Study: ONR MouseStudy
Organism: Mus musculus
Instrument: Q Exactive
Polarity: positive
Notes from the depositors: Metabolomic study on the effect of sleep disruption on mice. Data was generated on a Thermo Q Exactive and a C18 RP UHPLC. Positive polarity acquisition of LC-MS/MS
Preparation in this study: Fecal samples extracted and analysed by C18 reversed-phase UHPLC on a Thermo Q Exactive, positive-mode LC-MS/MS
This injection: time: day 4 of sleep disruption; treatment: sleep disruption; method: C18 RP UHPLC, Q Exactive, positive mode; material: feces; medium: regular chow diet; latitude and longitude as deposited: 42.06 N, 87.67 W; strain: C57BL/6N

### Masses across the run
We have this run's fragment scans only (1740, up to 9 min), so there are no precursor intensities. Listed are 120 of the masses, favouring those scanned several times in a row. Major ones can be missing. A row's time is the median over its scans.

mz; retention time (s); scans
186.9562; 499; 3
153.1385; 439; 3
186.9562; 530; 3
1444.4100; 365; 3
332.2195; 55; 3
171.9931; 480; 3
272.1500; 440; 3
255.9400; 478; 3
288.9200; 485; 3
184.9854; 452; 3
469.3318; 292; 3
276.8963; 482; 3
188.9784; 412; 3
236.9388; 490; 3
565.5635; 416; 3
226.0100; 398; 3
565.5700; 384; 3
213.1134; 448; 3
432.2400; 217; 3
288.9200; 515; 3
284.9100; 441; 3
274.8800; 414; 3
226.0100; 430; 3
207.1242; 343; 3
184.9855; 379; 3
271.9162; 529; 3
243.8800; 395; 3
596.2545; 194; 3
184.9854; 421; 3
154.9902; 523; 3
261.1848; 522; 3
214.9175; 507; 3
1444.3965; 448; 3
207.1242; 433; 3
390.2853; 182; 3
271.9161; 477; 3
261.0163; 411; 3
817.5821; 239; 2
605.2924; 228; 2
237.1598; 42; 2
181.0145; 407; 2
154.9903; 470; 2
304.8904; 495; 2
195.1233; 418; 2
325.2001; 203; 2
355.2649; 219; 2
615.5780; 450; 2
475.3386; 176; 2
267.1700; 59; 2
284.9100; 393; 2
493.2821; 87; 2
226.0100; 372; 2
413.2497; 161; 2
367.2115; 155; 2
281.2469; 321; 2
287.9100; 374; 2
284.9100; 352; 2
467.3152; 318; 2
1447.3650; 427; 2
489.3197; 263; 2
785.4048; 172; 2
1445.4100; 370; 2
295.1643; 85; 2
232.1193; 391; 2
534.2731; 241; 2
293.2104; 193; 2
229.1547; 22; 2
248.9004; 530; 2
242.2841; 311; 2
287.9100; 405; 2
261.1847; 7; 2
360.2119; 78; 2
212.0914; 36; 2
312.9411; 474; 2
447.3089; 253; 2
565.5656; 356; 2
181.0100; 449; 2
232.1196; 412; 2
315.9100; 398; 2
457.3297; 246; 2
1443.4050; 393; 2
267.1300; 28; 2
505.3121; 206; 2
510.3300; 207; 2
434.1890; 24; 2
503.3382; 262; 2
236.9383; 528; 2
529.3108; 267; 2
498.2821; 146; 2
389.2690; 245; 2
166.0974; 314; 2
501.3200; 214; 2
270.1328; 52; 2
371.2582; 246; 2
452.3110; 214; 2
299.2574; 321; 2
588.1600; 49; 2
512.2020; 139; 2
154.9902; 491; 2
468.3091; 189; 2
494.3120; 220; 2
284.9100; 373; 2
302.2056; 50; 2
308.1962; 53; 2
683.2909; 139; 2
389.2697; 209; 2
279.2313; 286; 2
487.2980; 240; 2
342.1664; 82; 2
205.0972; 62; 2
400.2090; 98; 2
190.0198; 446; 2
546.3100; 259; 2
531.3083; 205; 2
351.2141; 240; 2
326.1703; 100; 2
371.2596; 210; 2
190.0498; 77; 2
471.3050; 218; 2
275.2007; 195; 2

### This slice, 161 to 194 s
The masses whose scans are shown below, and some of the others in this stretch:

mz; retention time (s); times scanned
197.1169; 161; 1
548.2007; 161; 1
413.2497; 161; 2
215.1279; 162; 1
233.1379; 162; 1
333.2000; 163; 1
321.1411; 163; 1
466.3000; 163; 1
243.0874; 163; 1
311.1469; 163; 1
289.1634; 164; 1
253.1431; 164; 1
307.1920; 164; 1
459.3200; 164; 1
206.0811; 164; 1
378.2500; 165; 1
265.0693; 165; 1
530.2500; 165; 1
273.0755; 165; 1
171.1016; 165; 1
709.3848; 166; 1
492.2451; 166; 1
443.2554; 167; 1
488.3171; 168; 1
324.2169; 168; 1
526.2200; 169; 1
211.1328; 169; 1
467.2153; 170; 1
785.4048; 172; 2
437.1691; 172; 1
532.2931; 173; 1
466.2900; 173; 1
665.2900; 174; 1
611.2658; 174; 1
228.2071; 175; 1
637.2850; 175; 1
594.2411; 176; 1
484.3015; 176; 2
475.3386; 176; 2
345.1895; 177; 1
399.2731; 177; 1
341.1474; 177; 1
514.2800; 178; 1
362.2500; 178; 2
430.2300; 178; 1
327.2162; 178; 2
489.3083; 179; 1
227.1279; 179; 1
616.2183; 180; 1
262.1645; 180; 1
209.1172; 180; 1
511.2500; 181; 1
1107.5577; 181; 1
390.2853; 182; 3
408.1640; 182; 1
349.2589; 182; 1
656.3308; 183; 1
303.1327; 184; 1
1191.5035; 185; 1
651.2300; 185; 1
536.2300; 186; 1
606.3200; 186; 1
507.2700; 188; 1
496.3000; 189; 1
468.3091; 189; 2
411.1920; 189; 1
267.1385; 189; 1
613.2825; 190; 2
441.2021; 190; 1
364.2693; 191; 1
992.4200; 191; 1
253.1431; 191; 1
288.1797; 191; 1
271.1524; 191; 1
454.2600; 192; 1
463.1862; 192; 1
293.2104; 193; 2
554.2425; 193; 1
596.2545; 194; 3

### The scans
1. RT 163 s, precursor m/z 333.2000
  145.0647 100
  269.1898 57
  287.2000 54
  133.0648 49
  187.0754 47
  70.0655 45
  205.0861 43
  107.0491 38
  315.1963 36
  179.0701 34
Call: Fragments with one fitting formula: 70.0655 C4H8N+. No confident formula. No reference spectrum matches.

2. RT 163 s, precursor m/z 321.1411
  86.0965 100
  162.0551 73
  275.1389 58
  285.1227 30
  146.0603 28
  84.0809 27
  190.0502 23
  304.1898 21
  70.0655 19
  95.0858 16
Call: Fragments with one fitting formula: 95.0858 C7H11+, 86.0965 C5H12N+, 84.0809 C5H10N+, 70.0655 C4H8N+. No confident formula. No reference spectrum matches.

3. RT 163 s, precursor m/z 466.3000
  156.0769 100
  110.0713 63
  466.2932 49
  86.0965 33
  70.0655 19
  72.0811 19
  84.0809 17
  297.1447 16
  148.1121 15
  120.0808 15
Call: Fragments with one fitting formula: 110.0713 C5H8N3+, 86.0965 C5H12N+, 84.0809 C5H10N+, 72.0811 C4H10N+, 70.0655 C4H8N+. No confident formula. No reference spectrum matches.

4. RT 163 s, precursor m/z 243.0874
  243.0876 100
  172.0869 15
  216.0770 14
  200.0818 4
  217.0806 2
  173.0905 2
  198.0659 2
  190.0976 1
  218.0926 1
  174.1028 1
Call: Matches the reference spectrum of lumichrome. Formula C12H10N4O2, ion [M+H]+, structure Cc1cc2nc3nc(O)nc(O)c3nc2cc1C.

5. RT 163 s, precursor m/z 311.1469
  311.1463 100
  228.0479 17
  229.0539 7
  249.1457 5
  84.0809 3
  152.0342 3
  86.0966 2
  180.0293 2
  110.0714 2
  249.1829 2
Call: Fragments with one fitting formula: 86.0966 C5H12N+, 84.0809 C5H10N+. No confident formula. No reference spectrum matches.

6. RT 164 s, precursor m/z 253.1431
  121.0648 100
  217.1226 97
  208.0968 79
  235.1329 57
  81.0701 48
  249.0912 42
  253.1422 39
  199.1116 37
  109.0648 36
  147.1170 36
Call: Neutral losses: H2O to 235.1329, 2 H2O to 217.1226, 3 H2O to 199.1116. Fragments with one fitting formula: 147.1170 C11H15+, 81.0701 C6H9+. No confident formula. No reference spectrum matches.

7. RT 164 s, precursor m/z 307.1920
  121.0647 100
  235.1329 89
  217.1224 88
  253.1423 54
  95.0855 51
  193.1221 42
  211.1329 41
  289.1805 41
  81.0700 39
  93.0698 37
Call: Fragments with one fitting formula: 95.0855 C7H11+, 93.0698 C7H9+, 81.0700 C6H9+. No confident formula. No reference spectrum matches.

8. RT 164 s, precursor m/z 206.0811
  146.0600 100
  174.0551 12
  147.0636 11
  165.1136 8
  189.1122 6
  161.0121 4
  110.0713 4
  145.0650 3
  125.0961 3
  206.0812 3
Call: Neutral losses: CH4O to 174.0551, C2H4O2 to 146.0600. Ion formula probably C11H12NO3+. This spectrum alone may not be enough to confirm it. Confidence 0.83.
Structure candidates for C11H11NO3 [M+H]+, most likely first: Methyl oxindole-3-acetate, COC(=O)CC1C(=O)Nc2ccccc21 0.29 | none of these 0.71

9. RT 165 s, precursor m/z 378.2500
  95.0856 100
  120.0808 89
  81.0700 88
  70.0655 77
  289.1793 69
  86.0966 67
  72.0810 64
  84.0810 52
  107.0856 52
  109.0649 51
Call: Ion formula probably C18H36NO7+. Confidence 0.50.

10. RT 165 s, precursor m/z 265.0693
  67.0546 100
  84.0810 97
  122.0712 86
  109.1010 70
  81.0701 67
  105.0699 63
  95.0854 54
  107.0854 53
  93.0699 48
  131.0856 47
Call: Appears at about the same time as scan 4, and together they fit one molecule, C12H10N4O2, as [M+H]+ there and [M+Na]+ here. So this ion is probably C12H10N4NaO2+.

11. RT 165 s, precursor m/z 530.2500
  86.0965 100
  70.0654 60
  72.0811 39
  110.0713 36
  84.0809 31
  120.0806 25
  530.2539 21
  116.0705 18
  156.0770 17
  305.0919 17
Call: Fragments with one fitting formula: 110.0713 C5H8N3+, 86.0965 C5H12N+, 84.0809 C5H10N+, 72.0811 C4H10N+, 70.0654 C4H8N+. No confident formula. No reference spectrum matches.

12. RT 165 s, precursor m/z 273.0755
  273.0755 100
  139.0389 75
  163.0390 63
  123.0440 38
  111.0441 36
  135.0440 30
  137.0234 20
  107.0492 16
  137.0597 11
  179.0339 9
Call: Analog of Dihydrodaidzein (O=C1c2ccc(O)cc2OCC1c1ccc(O)cc1); mass difference +15.9949, +O. That gives C15H12O5 ([M+H]+). Probably an extra oxygen (hydroxylated or oxidized form); the site is not known. The scaffold is a hypothesis.

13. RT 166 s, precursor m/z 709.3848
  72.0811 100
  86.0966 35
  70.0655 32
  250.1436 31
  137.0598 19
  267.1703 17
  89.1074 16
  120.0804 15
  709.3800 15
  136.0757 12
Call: Fragments with one fitting formula: 120.0804 C8H10N+, 89.1074 C4H13N2+, 86.0966 C5H12N+, 72.0811 C4H10N+, 70.0655 C4H8N+. No confident formula. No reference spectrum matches.

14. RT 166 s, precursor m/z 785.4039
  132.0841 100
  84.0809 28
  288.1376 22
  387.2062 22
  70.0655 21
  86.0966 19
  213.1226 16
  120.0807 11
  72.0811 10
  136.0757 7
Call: C38H57N8O8S+; most likely C38H56N8O8S as [M+H]+. No structure assigned. Confidence 0.76.
Structure candidates for C38H56N8O8S [M+H]+, most likely first: CSCCC(C(=O)NC(CCC(N)=O)C(=O)NC(C(=O)NC(Cc1c[nH]c2ccccc12)C(=O)N1CCCC1C(=O)N1CCCC1C(=O)O)C(C)C)N(C)C (in silico) 0.10 | none of these 0.90

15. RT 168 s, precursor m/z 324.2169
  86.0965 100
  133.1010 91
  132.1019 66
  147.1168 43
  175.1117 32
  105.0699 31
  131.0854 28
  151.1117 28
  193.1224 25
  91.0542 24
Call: The ion is C18H30NO4+. Confidence 1.00. Likely class: Carboxylic acids and derivatives.

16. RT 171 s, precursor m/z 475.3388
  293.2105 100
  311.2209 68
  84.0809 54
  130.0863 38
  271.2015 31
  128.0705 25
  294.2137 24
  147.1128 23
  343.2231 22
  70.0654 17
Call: Ion formula probably C24H47N2O7+. Confidence 0.59.

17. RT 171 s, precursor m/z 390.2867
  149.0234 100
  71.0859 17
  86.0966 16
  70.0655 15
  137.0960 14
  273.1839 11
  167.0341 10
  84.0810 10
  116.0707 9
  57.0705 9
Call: Ion formula probably C20H40NO6+. This scan alone may not settle the call. Confidence 0.62.

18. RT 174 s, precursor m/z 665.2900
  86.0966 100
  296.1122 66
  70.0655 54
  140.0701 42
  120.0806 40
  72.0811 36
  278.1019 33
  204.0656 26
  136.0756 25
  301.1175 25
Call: Fragments with one fitting formula: 120.0806 C8H10N+, 86.0966 C5H12N+, 72.0811 C4H10N+, 70.0655 C4H8N+. No confident formula. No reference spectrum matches.

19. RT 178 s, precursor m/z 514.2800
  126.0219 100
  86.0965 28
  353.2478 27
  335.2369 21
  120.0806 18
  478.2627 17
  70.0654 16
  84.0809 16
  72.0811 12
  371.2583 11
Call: Level 3: related to the [M+H]+ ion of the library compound, CC(CCC(=O)NCCS(=O)(=O)O)C1CCC2C3C=CC4CC(=O)CCC4(C)C3CC(O)C12C, with +H2O (+18.0106 Da). That gives C26H44NO7S+. The link is tentative.

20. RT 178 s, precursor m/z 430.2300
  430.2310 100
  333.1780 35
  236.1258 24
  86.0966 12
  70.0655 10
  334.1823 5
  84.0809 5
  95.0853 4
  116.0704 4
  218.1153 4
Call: C21H33N3NaO5+; most likely C21H33N3O5 as [M+Na]+. No structure assigned. Confidence 0.91.

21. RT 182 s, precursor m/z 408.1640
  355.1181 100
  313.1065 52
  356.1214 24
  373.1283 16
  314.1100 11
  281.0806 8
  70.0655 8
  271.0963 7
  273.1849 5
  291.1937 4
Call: Neutral losses: H2O + NH3 to 373.1283. [M+NH4]+ of C20H22O8; best candidate, uncertain: COc1cc(CCC(=O)O)cc(-c2cc(CCC(=O)O)cc(OC)c2O)c1O. Confidence 0.62.
Structure candidates for C20H22O8 [M+NH4]+, most likely first: COc1cc(CCC(=O)O)cc(-c2cc(CCC(=O)O)cc(OC)c2O)c1O 0.62 | none of these 0.38

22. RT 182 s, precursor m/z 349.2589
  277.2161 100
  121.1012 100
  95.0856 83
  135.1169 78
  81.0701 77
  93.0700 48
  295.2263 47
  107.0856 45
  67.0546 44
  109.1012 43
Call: Fragments with one fitting formula: 135.1169 C10H15+, 121.1012 C9H13+, 95.0856 C7H11+, 93.0700 C7H9+, 81.0701 C6H9+. No confident formula. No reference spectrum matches.

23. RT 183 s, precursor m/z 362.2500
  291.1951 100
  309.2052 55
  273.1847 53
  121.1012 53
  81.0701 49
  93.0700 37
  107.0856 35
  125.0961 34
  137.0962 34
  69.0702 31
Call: Fragments with one fitting formula: 125.0961 C8H13O+, 121.1012 C9H13+, 107.0856 C8H11+, 93.0700 C7H9+, 81.0701 C6H9+. No confident formula. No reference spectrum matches.

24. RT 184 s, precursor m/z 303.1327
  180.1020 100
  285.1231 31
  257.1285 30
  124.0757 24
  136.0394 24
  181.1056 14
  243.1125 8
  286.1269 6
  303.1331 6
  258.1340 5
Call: Neutral losses: H2O to 285.1231, CH2O2 to 257.1285. C16H19N2O4+; most likely C16H18N2O4 as [M+H]+. No structure assigned. Confidence 0.88.
Structure candidates for C16H18N2O4 [M+H]+, most likely first: C=CC1=C(C)C(=CC2=C(C)C(CCC(=O)O)C(=O)N2)NC1=O 0.17 | none of these 0.83

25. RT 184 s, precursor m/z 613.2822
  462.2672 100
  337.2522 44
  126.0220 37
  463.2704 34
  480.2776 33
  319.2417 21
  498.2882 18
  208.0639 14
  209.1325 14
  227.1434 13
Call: Tentatively 3-Sulfocholyltaurine, CC(CCC(=O)NCCS(=O)(=O)O)C1CCC2C3C(O)CC4CC(OS(=O)(=O)O)CCC4(C)C3CC(O)C12C or a related isomer (C26H45NO10S2, [M+NH4]+). Confidence 0.52.
Structure candidates for C26H45NO10S2 [M+NH4]+, most likely first: 3-Sulfocholyltaurine, CC(CCC(=O)NCCS(=O)(=O)O)C1CCC2C3C(O)CC4CC(OS(=O)(=O)O)CCC4(C)C3CC(O)C12C 0.28 | CC(CCC(=O)NCCS(=O)(=O)O)C1CCC2C3C(OS(=O)(=O)O)CC4CC(O)CCC4(C)C3CC(O)C12C 0.14 | CC(CCC(=O)NCCS(=O)(=O)O)C1CCC2C3C(O)CC4CC(O)CCC4(C)C3CC(OS(=O)(=O)O)C12C (in silico) 0.03 | none of these 0.55

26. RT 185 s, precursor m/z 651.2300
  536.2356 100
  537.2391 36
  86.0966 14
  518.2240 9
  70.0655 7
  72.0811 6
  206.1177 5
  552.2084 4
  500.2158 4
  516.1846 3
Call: Fragments with one fitting formula: 86.0966 C5H12N+, 72.0811 C4H10N+, 70.0655 C4H8N+. No confident formula. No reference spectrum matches.

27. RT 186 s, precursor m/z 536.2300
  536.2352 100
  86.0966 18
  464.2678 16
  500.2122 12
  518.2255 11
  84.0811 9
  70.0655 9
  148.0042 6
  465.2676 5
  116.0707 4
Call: Fragments with one fitting formula: 116.0707 C5H10NO2+, 86.0966 C5H12N+, 84.0811 C5H10N+, 70.0655 C4H8N+. No confident formula. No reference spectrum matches.

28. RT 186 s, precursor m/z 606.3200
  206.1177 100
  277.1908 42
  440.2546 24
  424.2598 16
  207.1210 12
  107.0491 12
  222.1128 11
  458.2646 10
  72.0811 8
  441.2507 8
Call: Fragments with one fitting formula: 72.0811 C4H10N+. No confident formula. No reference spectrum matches.

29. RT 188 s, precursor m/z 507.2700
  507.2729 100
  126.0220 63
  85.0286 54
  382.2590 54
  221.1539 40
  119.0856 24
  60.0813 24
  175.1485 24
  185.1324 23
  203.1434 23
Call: C23H43N2O8S+; most likely C23H42N2O8S as [M+H]+. No structure assigned. Confidence 0.76.
Structure candidates for C23H42N2O8S [M+H]+, most likely first: C[N+](C)(C)CC(CC(=O)[O-])OC(=O)CCCCCCCC=CCCCC(=O)NCCS(=O)(=O)O (in silico) 0.11 | none of these 0.89

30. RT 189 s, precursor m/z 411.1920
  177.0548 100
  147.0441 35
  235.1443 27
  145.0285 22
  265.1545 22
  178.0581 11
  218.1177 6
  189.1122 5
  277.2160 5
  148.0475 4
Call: [M+H]+ of C23H26N2O5, probably COc1cc(C=CC(=O)NCCCCNC(=O)C=Cc2ccc(O)cc2)ccc1O. Confidence 0.72. Likely class: Cinnamic acids and derivatives.
Structure candidates for C23H26N2O5 [M+H]+, most likely first: COc1cc(C=CC(=O)NCCCCNC(=O)C=Cc2ccc(O)cc2)ccc1O 0.72 | Coumaroyl feruloylputrescine, COc1cc(C=CC(=O)N(CCCCN)C(=O)C=Cc2ccc(O)cc2)ccc1O 0.04 | none of these 0.24

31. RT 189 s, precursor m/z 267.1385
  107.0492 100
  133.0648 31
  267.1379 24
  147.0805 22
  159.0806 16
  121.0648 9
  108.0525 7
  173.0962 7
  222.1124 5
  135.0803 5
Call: C18H19O2+; most likely C18H18O2 as [M+H]+. No structure assigned. Confidence 0.78.
Structure candidates for C18H18O2 [M+H]+, most likely first: 4b,5,6,10b,11,12-hexahydrochrysene-2,8-diol, Oc1ccc2c(c1)CCC1c3ccc(O)cc3CCC21 0.08 | Oc1ccc2c(c1)CCC1(C2)Cc2ccc(O)cc2C1 0.05 | Oc1ccc2c(c1)CC1(CC2)Cc2ccc(O)cc2C1 0.04 | none of these 0.83

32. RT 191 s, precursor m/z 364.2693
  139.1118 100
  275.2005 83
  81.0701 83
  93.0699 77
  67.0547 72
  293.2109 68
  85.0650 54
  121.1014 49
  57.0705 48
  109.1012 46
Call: Tentatively the lipid FA 18:1;O4 (C18H34O6, [M+NH4]+). Confidence 0.70.

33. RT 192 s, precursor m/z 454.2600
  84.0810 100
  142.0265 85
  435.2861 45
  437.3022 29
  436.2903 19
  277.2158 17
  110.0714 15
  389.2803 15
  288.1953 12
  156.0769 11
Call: Fragments with one fitting formula: 84.0810 C5H10N+. No confident formula. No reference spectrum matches.

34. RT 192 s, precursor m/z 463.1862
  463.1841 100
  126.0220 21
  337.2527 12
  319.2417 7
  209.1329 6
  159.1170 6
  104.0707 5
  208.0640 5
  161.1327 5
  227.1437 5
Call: Fragments with one fitting formula: 161.1327 C12H17+, 159.1170 C12H15+, 104.0707 C4H10NO2+. No confident formula. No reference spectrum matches.

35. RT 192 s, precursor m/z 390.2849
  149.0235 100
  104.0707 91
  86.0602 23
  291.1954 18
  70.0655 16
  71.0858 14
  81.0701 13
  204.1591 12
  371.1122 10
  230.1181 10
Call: Fragments with one fitting formula: 104.0707 C4H10NO2+, 86.0602 C4H8NO+, 81.0701 C6H9+, 71.0858 C5H11+, 70.0655 C4H8N+. No confident formula. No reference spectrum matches.

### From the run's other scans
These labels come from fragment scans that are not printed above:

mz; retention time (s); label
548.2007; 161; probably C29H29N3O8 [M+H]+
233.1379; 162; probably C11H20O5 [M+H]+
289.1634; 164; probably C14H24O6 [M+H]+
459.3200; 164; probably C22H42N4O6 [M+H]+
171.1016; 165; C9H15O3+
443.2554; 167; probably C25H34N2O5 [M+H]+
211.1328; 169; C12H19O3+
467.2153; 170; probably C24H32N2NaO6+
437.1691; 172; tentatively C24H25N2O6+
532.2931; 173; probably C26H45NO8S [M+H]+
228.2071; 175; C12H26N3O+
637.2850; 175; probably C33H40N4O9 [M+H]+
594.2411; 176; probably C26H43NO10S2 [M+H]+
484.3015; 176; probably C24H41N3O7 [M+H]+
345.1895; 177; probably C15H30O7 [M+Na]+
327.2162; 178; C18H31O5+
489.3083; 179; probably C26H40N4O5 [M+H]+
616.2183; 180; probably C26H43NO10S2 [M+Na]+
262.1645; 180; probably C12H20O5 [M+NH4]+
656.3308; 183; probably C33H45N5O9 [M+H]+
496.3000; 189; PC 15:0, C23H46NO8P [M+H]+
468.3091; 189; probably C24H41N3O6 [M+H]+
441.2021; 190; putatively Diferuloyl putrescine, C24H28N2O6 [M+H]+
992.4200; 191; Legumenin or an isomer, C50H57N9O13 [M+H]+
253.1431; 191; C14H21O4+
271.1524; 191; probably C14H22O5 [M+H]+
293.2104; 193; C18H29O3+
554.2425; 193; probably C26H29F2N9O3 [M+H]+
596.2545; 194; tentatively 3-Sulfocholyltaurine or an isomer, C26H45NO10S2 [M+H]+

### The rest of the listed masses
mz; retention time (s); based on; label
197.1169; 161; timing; probably [M+H-2H2O]+ of the molecule that gives 233.1379 (C11H20O5)
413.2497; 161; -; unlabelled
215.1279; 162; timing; probably [M+H-H2O]+ of the molecule that gives 233.1379 (C11H20O5)
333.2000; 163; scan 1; unlabelled
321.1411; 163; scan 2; unlabelled
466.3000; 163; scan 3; unlabelled
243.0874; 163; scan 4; putatively lumichrome, C12H10N4O2 [M+H]+
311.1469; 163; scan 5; unlabelled
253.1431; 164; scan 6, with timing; probably [M+H-2H2O]+ of the molecule that gives 289.1634 (C14H24O6)
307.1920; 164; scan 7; unlabelled
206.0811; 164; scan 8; tentatively C11H12NO3+
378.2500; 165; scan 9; tentatively C18H36NO7+
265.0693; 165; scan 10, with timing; probably [M+Na]+ of the molecule that gives 243.0874 (putatively lumichrome)
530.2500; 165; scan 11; unlabelled
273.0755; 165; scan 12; probably C15H12O5 [M+H]+
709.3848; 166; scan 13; unlabelled
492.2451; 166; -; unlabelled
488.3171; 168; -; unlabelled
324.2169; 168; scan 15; C18H30NO4+
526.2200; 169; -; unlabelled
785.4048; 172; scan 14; probably C38H56N8O8S [M+H]+
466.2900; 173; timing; probably [M+H-H2O]+ of the molecule that gives 484.3015 (C24H41N3O7)
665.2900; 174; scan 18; unlabelled
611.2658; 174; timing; probably [M+NH4]+ of the molecule that gives 594.2411 (C26H43NO10S2)
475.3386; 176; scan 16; tentatively C24H47N2O7+
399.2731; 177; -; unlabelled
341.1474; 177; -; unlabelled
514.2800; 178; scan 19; C26H44NO7S+
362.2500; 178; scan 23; unlabelled
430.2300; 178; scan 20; probably C21H33N3O5 [M+Na]+
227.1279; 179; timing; probably [M+H-H2O]+ of the molecule that gives 262.1645 (C12H20O5)
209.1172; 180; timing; probably [M+H-2H2O]+ of the molecule that gives 262.1645 (C12H20O5)
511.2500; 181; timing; probably [2M+Na]+ of the molecule that gives 262.1645 (C12H20O5)
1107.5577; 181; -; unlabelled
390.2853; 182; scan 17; tentatively C20H40NO6+
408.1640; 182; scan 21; tentatively COc1cc(CCC(=O)O)cc(-c2cc(CCC(=O)O)cc(OC)c2O)c1O, C20H22O8 [M+NH4]+
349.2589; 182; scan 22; unlabelled
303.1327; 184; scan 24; probably C16H18N2O4 [M+H]+
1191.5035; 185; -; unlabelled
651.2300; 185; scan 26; unlabelled
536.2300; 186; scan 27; unlabelled
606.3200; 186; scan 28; unlabelled
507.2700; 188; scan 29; probably C23H42N2O8S [M+H]+
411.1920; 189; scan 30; likely COc1cc(C=CC(=O)NCCCCNC(=O)C=Cc2ccc(O)cc2)ccc1O, C23H26N2O5 [M+H]+
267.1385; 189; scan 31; probably C18H18O2 [M+H]+
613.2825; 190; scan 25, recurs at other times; tentatively 3-Sulfocholyltaurine or an isomer, C26H45NO10S2 [M+NH4]+ (perhaps background, or a peak's tail)
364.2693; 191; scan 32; tentatively FA 18:1;O4, C18H34O6 [M+NH4]+
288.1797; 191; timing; probably [M+NH4]+ of the molecule that gives 271.1524 (C14H22O5)
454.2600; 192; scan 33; unlabelled
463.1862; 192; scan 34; unlabelled

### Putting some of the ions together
- At 162 s, 3 masses probably come from one molecule, C11H20O5: 233.1379 [M+H]+, 215.1279 [M+H-H2O]+ and 197.1169 [M+H-2H2O]+.
- At 163 s, 2 masses probably come from one molecule, putatively lumichrome (C12H10N4O2): 243.0874 [M+H]+ and 265.0693 [M+Na]+.
- At 164 s, 2 masses probably come from one molecule, C14H24O6: 289.1634 [M+H]+ and 253.1431 [M+H-2H2O]+.
- At 176 s, 2 masses probably come from one molecule, C26H43NO10S2: 594.2411 [M+H]+ and 611.2658 [M+NH4]+.
- At 176 s, 2 masses probably come from one molecule, C24H41N3O7: 484.3015 [M+H]+ and 466.2900 [M+H-H2O]+.
- At 180 s, 4 masses probably come from one molecule, C12H20O5: 262.1645 [M+NH4]+, 227.1279 [M+H-H2O]+, 209.1172 [M+H-2H2O]+ and 511.2500 [2M+Na]+.
- At 191 s, 2 masses probably come from one molecule, C14H22O5: 271.1524 [M+H]+ and 288.1797 [M+NH4]+.